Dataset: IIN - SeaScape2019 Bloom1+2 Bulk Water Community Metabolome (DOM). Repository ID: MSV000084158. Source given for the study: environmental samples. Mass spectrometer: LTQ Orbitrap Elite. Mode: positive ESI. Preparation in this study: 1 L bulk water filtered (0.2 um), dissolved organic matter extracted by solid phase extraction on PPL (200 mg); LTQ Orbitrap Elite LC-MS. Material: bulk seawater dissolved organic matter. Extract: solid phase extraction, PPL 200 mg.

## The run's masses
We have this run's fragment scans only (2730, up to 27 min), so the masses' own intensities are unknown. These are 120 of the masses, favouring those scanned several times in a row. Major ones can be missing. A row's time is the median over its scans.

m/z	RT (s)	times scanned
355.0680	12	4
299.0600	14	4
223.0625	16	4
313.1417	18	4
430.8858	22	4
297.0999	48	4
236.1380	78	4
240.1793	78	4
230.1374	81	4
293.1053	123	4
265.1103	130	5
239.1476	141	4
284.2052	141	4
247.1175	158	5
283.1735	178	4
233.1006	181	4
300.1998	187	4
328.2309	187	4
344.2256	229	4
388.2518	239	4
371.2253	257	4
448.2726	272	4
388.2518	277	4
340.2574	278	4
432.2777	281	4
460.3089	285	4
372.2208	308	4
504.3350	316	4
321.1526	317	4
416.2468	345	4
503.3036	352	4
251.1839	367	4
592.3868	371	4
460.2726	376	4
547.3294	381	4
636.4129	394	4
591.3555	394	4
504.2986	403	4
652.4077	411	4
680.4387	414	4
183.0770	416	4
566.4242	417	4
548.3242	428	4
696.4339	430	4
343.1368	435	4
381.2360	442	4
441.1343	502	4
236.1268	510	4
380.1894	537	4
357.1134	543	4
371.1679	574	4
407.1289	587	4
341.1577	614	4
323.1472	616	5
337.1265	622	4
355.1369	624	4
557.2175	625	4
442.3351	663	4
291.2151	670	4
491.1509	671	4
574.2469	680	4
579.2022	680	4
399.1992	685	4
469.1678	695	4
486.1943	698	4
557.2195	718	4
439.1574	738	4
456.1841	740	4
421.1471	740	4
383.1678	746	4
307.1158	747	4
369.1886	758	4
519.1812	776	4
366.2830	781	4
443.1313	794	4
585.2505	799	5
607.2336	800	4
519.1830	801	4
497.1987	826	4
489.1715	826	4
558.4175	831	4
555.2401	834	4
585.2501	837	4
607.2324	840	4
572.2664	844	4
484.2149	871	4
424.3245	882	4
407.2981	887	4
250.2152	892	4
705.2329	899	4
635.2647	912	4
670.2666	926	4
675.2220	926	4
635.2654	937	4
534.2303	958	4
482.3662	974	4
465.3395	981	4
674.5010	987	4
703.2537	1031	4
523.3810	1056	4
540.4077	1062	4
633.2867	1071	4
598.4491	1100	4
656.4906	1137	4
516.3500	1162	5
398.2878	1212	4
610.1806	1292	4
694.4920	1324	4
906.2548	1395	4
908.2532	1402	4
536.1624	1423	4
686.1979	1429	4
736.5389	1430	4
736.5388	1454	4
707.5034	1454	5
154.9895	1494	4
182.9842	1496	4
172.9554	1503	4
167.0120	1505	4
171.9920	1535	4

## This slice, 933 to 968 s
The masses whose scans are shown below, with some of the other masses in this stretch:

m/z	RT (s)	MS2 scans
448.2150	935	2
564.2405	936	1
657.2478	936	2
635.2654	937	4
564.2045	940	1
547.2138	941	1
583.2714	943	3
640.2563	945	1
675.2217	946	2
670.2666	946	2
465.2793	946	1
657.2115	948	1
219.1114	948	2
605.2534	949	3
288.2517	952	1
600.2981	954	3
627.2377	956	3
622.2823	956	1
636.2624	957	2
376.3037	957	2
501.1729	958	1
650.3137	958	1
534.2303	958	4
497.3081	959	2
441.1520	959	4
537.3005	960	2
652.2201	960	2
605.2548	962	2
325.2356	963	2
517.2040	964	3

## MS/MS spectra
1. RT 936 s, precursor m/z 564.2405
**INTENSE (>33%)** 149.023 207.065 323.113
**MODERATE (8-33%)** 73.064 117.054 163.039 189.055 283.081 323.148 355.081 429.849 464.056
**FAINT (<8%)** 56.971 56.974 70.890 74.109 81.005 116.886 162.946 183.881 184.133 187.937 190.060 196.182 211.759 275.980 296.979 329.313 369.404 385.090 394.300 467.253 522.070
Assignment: Likely formula C28H34O11 ([M+NH4]+, ion C28H38NO11+).
Peaks:
73.064 = C4H9O+
117.054 = C5H9O3+
149.023 = C8H5O3+
163.039 = C9H7O3+
184.133 = C10H18NO2+
189.055 = C11H9O3+
207.065 = C11H11O4+
283.081 = C13H15O7+
323.148 = C17H23O6+

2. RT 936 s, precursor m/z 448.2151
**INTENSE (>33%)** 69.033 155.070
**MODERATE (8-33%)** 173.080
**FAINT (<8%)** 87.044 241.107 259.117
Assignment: [M+NH4]+ of C20H30O10; best candidate, uncertain: CC1CC(=O)OC(C)CC(=O)OC(C)CC(=O)OC(C)CC(=O)OC(C)CC(=O)O1.
Chance of each structure for C20H30O10 [M+NH4]+:
CC1CC(=O)OC(C)CC(=O)OC(C)CC(=O)OC(C)CC(=O)OC(C)CC(=O)O1 (51%)
something else (49%)
Peaks:
69.033 = C4H5O+
87.044 = C4H7O2+
155.070 = C8H11O3+
173.080 = C8H13O4+
241.107 = C12H17O5+
259.117 = C12H19O6+

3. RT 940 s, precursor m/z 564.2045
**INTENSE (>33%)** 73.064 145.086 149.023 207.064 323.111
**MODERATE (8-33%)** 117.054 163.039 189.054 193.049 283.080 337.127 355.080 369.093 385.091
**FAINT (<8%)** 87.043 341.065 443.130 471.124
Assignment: Likely formula C27H30O12 ([M+NH4]+, ion C27H34NO12+).
Peaks:
73.064 = C4H9O+
87.043 = C4H7O2+
117.054 = C5H9O3+
145.086 = C7H13O3+
149.023 = C8H5O3+
163.039 = C9H7O3+
189.054 = C11H9O3+
193.049 = C10H9O4+
207.064 = C11H11O4+
283.080 = C13H15O7+
323.111 = C16H19O7+
337.127 = C17H21O7+
341.065 = C18H13O7+
355.080 = C19H15O7+
385.091 = C20H17O8+

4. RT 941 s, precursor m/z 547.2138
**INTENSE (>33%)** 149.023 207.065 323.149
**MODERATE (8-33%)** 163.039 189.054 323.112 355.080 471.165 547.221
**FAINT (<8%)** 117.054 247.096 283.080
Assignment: Elutes with scan 1, and the two masses fit one molecule, C28H34O11, as [M+NH4]+ there and [M+H]+ here. That would make the ion C28H35O11+.
Peaks:
117.054 = C5H9O3+
149.023 = C8H5O3+
163.039 = C9H7O3+
189.054 = C11H9O3+
207.065 = C11H11O4+
247.096 = C14H15O4+
283.080 = C13H15O7+
323.112 = C16H19O7+
355.080 = C19H15O7+
547.221 = C28H35O11+ (precursor)

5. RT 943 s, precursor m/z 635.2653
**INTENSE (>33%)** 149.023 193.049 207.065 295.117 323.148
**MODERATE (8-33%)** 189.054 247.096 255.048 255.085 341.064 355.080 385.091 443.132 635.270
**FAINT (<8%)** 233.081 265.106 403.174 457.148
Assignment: Tentative composition C32H43O13+. This ion alone may not settle the call.
Peaks:
149.023 = C8H5O3+
189.054 = C11H9O3+
193.049 = C10H9O4+
207.065 = C11H11O4+
233.081 = C13H13O4+
247.096 = C14H15O4+
255.085 = C12H15O6+
265.106 = C14H17O5+
295.117 = C15H19O6+
323.148 = C17H23O6+
341.064 = C18H13O7+
355.080 = C19H15O7+
385.091 = C20H17O8+
403.174 = C22H27O7+
443.132 = C23H23O9+
457.148 = C24H25O9+
635.270 = C32H43O13+ (precursor)

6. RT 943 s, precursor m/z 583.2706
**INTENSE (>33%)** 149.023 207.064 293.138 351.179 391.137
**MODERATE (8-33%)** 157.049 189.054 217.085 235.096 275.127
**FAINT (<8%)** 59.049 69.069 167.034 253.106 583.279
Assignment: Likely formula C29H42O12 ([M+H]+, ion C29H43O12+). This ion alone may not settle the call.
Peaks:
59.049 = C3H7O+
69.069 = C5H9+
149.023 = C8H5O3+
157.049 = C7H9O4+
167.034 = C8H7O4+
189.054 = C11H9O3+
207.064 = C11H11O4+
217.085 = C13H13O3+
235.096 = C13H15O4+
253.106 = C13H17O5+
275.127 = C16H19O4+
293.138 = C16H21O5+
351.179 = C19H27O6+
391.137 = C20H23O8+
583.279 = C29H43O12+ (precursor)

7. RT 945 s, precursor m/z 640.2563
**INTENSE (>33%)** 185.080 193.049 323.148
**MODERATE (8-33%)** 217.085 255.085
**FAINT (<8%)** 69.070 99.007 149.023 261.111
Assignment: Likely formula C30H38O14 ([M+NH4]+, ion C30H42NO14+).
Peaks:
69.070 = C5H9+
99.007 = C4H3O3+
149.023 = C8H5O3+
185.080 = C9H13O4+
193.049 = C10H9O4+
217.085 = C13H13O3+
255.085 = C12H15O6+
261.111 = C15H17O4+
323.148 = C17H23O6+

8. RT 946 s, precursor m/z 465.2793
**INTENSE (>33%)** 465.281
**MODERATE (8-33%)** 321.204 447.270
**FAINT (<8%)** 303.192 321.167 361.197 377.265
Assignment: Likely formula C24H42O7 ([M+Na]+, ion C24H42NaO7+).
Peaks:
303.192 = C17H28NaO3+
321.204 = C19H29O4+
361.197 = C19H30NaO5+
377.265 = C21H38NaO4+ (C3H4O3 lost)
447.270 = C24H40NaO6+ (H2O lost)
465.281 = C24H42NaO7+ (precursor)

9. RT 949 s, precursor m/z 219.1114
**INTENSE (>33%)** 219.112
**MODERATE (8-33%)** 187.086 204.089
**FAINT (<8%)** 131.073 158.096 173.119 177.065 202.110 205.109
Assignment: Likely formula C12H14N2O2 ([M+H]+, ion C12H15N2O2+).
Chance of each structure for C12H14N2O2 [M+H]+:
2,2,4-trimethyl-6-nitro-1H-quinoline, CC1=CC(C)(C)Nc2ccc([N+](=O)[O-])cc21 (31%)
2,2,4-trimethyl-7-nitro-1H-quinoline, CC1=CC(C)(C)Nc2cc([N+](=O)[O-])ccc21 (21%)
1,3,3-trimethyl-2-methylidene-5-nitroindole, C=C1N(C)c2ccc([N+](=O)[O-])cc2C1(C)C (6%)
something else (42%)
Peaks:
158.096 = C11H12N+ (CH3NO2 lost)
177.065 = C9H9N2O2+ (C3H6 lost)
187.086 = C11H11N2O+ (CH4O lost)
204.089 = C11H12N2O2+•
219.112 = C12H15N2O2+ (precursor)

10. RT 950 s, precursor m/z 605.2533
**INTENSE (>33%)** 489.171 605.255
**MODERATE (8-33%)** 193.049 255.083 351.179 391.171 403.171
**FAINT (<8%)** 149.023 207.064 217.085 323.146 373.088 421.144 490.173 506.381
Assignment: Likely formula C29H42O12 ([M+Na]+, ion C29H42NaO12+).
Peaks:
149.023 = C8H5O3+
193.049 = C10H9O4+
207.064 = C11H11O4+
217.085 = C13H13O3+
255.083 = C10H16NaO6+
323.146 = C15H24NaO6+
351.179 = C19H27O6+
373.088 = C17H18NaO8+
391.171 = C19H28NaO7+
403.171 = C20H28NaO7+
421.144 = C19H26NaO9+
489.171 = C23H30NaO10+
605.255 = C29H42NaO12+ (precursor)

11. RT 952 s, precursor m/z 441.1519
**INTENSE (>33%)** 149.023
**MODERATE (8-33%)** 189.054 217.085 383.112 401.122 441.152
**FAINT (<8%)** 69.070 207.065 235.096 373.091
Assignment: Ion formula C24H25O8+; adduct and structure open.
Peaks:
69.070 = C5H9+
149.023 = C8H5O3+
189.054 = C11H9O3+
207.065 = C11H11O4+
217.085 = C13H13O3+
235.096 = C13H15O4+
373.091 = C19H17O8+ (C5H8 lost)
383.112 = C21H19O7+ (C3H6O lost)
401.122 = C21H21O8+ (C3H4 lost)
441.152 = C24H25O8+ (precursor)

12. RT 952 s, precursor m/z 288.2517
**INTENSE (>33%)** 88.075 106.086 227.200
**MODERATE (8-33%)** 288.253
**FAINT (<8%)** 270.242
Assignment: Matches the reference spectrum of Lauryl diethanolamide. Formula C16H33NO3, ion [M+H]+, structure CCCCCCCCCCCC(=O)N(CCO)CCO. Chain isomers are possible.
Peaks:
88.075 = C4H10NO+
106.086 = C4H12NO2+
227.200 = C14H27O2+ (C2H7NO lost)
270.242 = C16H32NO2+ (H2O lost)
288.253 = C16H34NO3+ (precursor)

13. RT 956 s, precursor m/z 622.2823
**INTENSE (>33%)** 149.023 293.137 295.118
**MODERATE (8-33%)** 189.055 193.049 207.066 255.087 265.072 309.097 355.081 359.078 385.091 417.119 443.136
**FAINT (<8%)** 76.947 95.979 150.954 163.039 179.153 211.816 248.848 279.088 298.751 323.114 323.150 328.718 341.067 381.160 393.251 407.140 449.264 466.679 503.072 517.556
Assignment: Ion formula C31H44NO12+; adduct and structure open. Likely class: Carboxylic acids and derivatives.
Peaks:
149.023 = C8H5O3+
163.039 = C9H7O3+
189.055 = C11H9O3+
193.049 = C10H9O4+
255.087 = C15H13NO3+•
265.072 = C16H11NO3+•
293.137 = C16H21O5+

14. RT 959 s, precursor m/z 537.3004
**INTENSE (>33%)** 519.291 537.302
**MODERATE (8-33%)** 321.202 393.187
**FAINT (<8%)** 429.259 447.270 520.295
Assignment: Likely formula C27H46O9 ([M+Na]+, ion C27H46NaO9+).
Peaks:
321.202 = C17H30NaO4+
393.187 = C19H30NaO7+
429.259 = C24H38NaO5+
447.270 = C24H40NaO6+ (C3H6O3 lost)
519.291 = C27H44NaO8+ (H2O lost)
537.302 = C27H46NaO9+ (precursor)

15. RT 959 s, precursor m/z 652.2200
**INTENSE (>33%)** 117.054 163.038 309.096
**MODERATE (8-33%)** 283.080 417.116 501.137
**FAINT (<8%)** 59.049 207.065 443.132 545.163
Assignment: Likely formula C30H34O15 ([M+NH4]+, ion C30H38NO15+).
Peaks:
59.049 = C3H7O+
117.054 = C5H9O3+
163.038 = C9H7O3+
207.065 = C11H11O4+
283.080 = C13H15O7+
309.096 = C15H17O7+
417.116 = C21H21O9+
443.132 = C23H23O9+
501.137 = C25H25O11+
545.163 = C27H29O12+

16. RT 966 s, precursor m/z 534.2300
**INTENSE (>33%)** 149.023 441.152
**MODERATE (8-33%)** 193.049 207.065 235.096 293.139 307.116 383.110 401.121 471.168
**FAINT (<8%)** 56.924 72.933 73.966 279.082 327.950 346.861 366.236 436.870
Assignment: Likely formula C27H32O10 ([M+NH4]+, ion C27H36NO10+).
Peaks:
149.023 = C8H5O3+
193.049 = C10H9O4+
207.065 = C11H11O4+
235.096 = C13H15O4+
307.116 = C16H19O6+
401.121 = C21H21O8+
441.152 = C24H25O8+

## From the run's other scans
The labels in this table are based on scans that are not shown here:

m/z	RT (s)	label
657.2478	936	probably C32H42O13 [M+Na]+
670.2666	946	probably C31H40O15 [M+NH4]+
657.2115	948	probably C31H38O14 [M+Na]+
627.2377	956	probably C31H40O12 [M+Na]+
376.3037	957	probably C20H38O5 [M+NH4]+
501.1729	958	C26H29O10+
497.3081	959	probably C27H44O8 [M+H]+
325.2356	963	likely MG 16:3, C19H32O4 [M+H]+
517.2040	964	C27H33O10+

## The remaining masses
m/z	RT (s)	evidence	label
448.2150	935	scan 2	tentatively CC1CC(=O)OC(C)CC(=O)OC(C)CC(=O)OC(C)CC(=O)OC(C)CC(=O)O1, C20H30O10 [M+NH4]+, usually a lab contaminant
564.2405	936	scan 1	probably C28H34O11 [M+NH4]+
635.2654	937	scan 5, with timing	probably [M+H]+ of the molecule that gives 657.2478 (C32H42O13)
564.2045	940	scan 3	probably C27H30O12 [M+NH4]+
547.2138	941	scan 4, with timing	probably [M+H]+ of the molecule that gives 564.2405 (C28H34O11)
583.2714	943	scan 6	probably C29H42O12 [M+H]+
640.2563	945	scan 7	probably C30H38O14 [M+NH4]+
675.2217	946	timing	probably [M+Na]+ of the molecule that gives 670.2666 (C31H40O15)
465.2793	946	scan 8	probably C24H42O7 [M+Na]+
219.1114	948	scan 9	probably C12H14N2O2 [M+H]+
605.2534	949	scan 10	probably C29H42O12 [M+Na]+
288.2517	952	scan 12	putatively Lauryl diethanolamide or an isomer, C16H33NO3 [M+H]+, usually a lab contaminant
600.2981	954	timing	probably [M+NH4]+ of the molecule that gives 605.2534 (C29H42O12)
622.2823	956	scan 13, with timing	probably [M+NH4]+ of the molecule that gives 627.2377 (C31H40O12)
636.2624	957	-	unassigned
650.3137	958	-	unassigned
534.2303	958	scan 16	probably C27H32O10 [M+NH4]+
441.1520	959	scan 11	C24H25O8+
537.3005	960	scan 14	probably C27H46O9 [M+Na]+
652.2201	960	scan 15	probably C30H34O15 [M+NH4]+
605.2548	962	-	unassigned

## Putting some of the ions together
- At 936 s, 2 masses probably come from one molecule, C28H34O11: 564.2405 [M+NH4]+ and 547.2138 [M+H]+.
- At 936 s, 2 masses probably come from one molecule, C32H42O13: 657.2478 [M+Na]+ and 635.2654 [M+H]+.
- At 946 s, 2 masses probably come from one molecule, C31H40O15: 670.2666 [M+NH4]+ and 675.2217 [M+Na]+.
- At 949 s, 2 masses probably come from one molecule, C29H42O12: 605.2534 [M+Na]+ and 600.2981 [M+NH4]+.
- At 956 s, 2 masses probably come from one molecule, C31H40O12: 627.2377 [M+Na]+ and 622.2823 [M+NH4]+.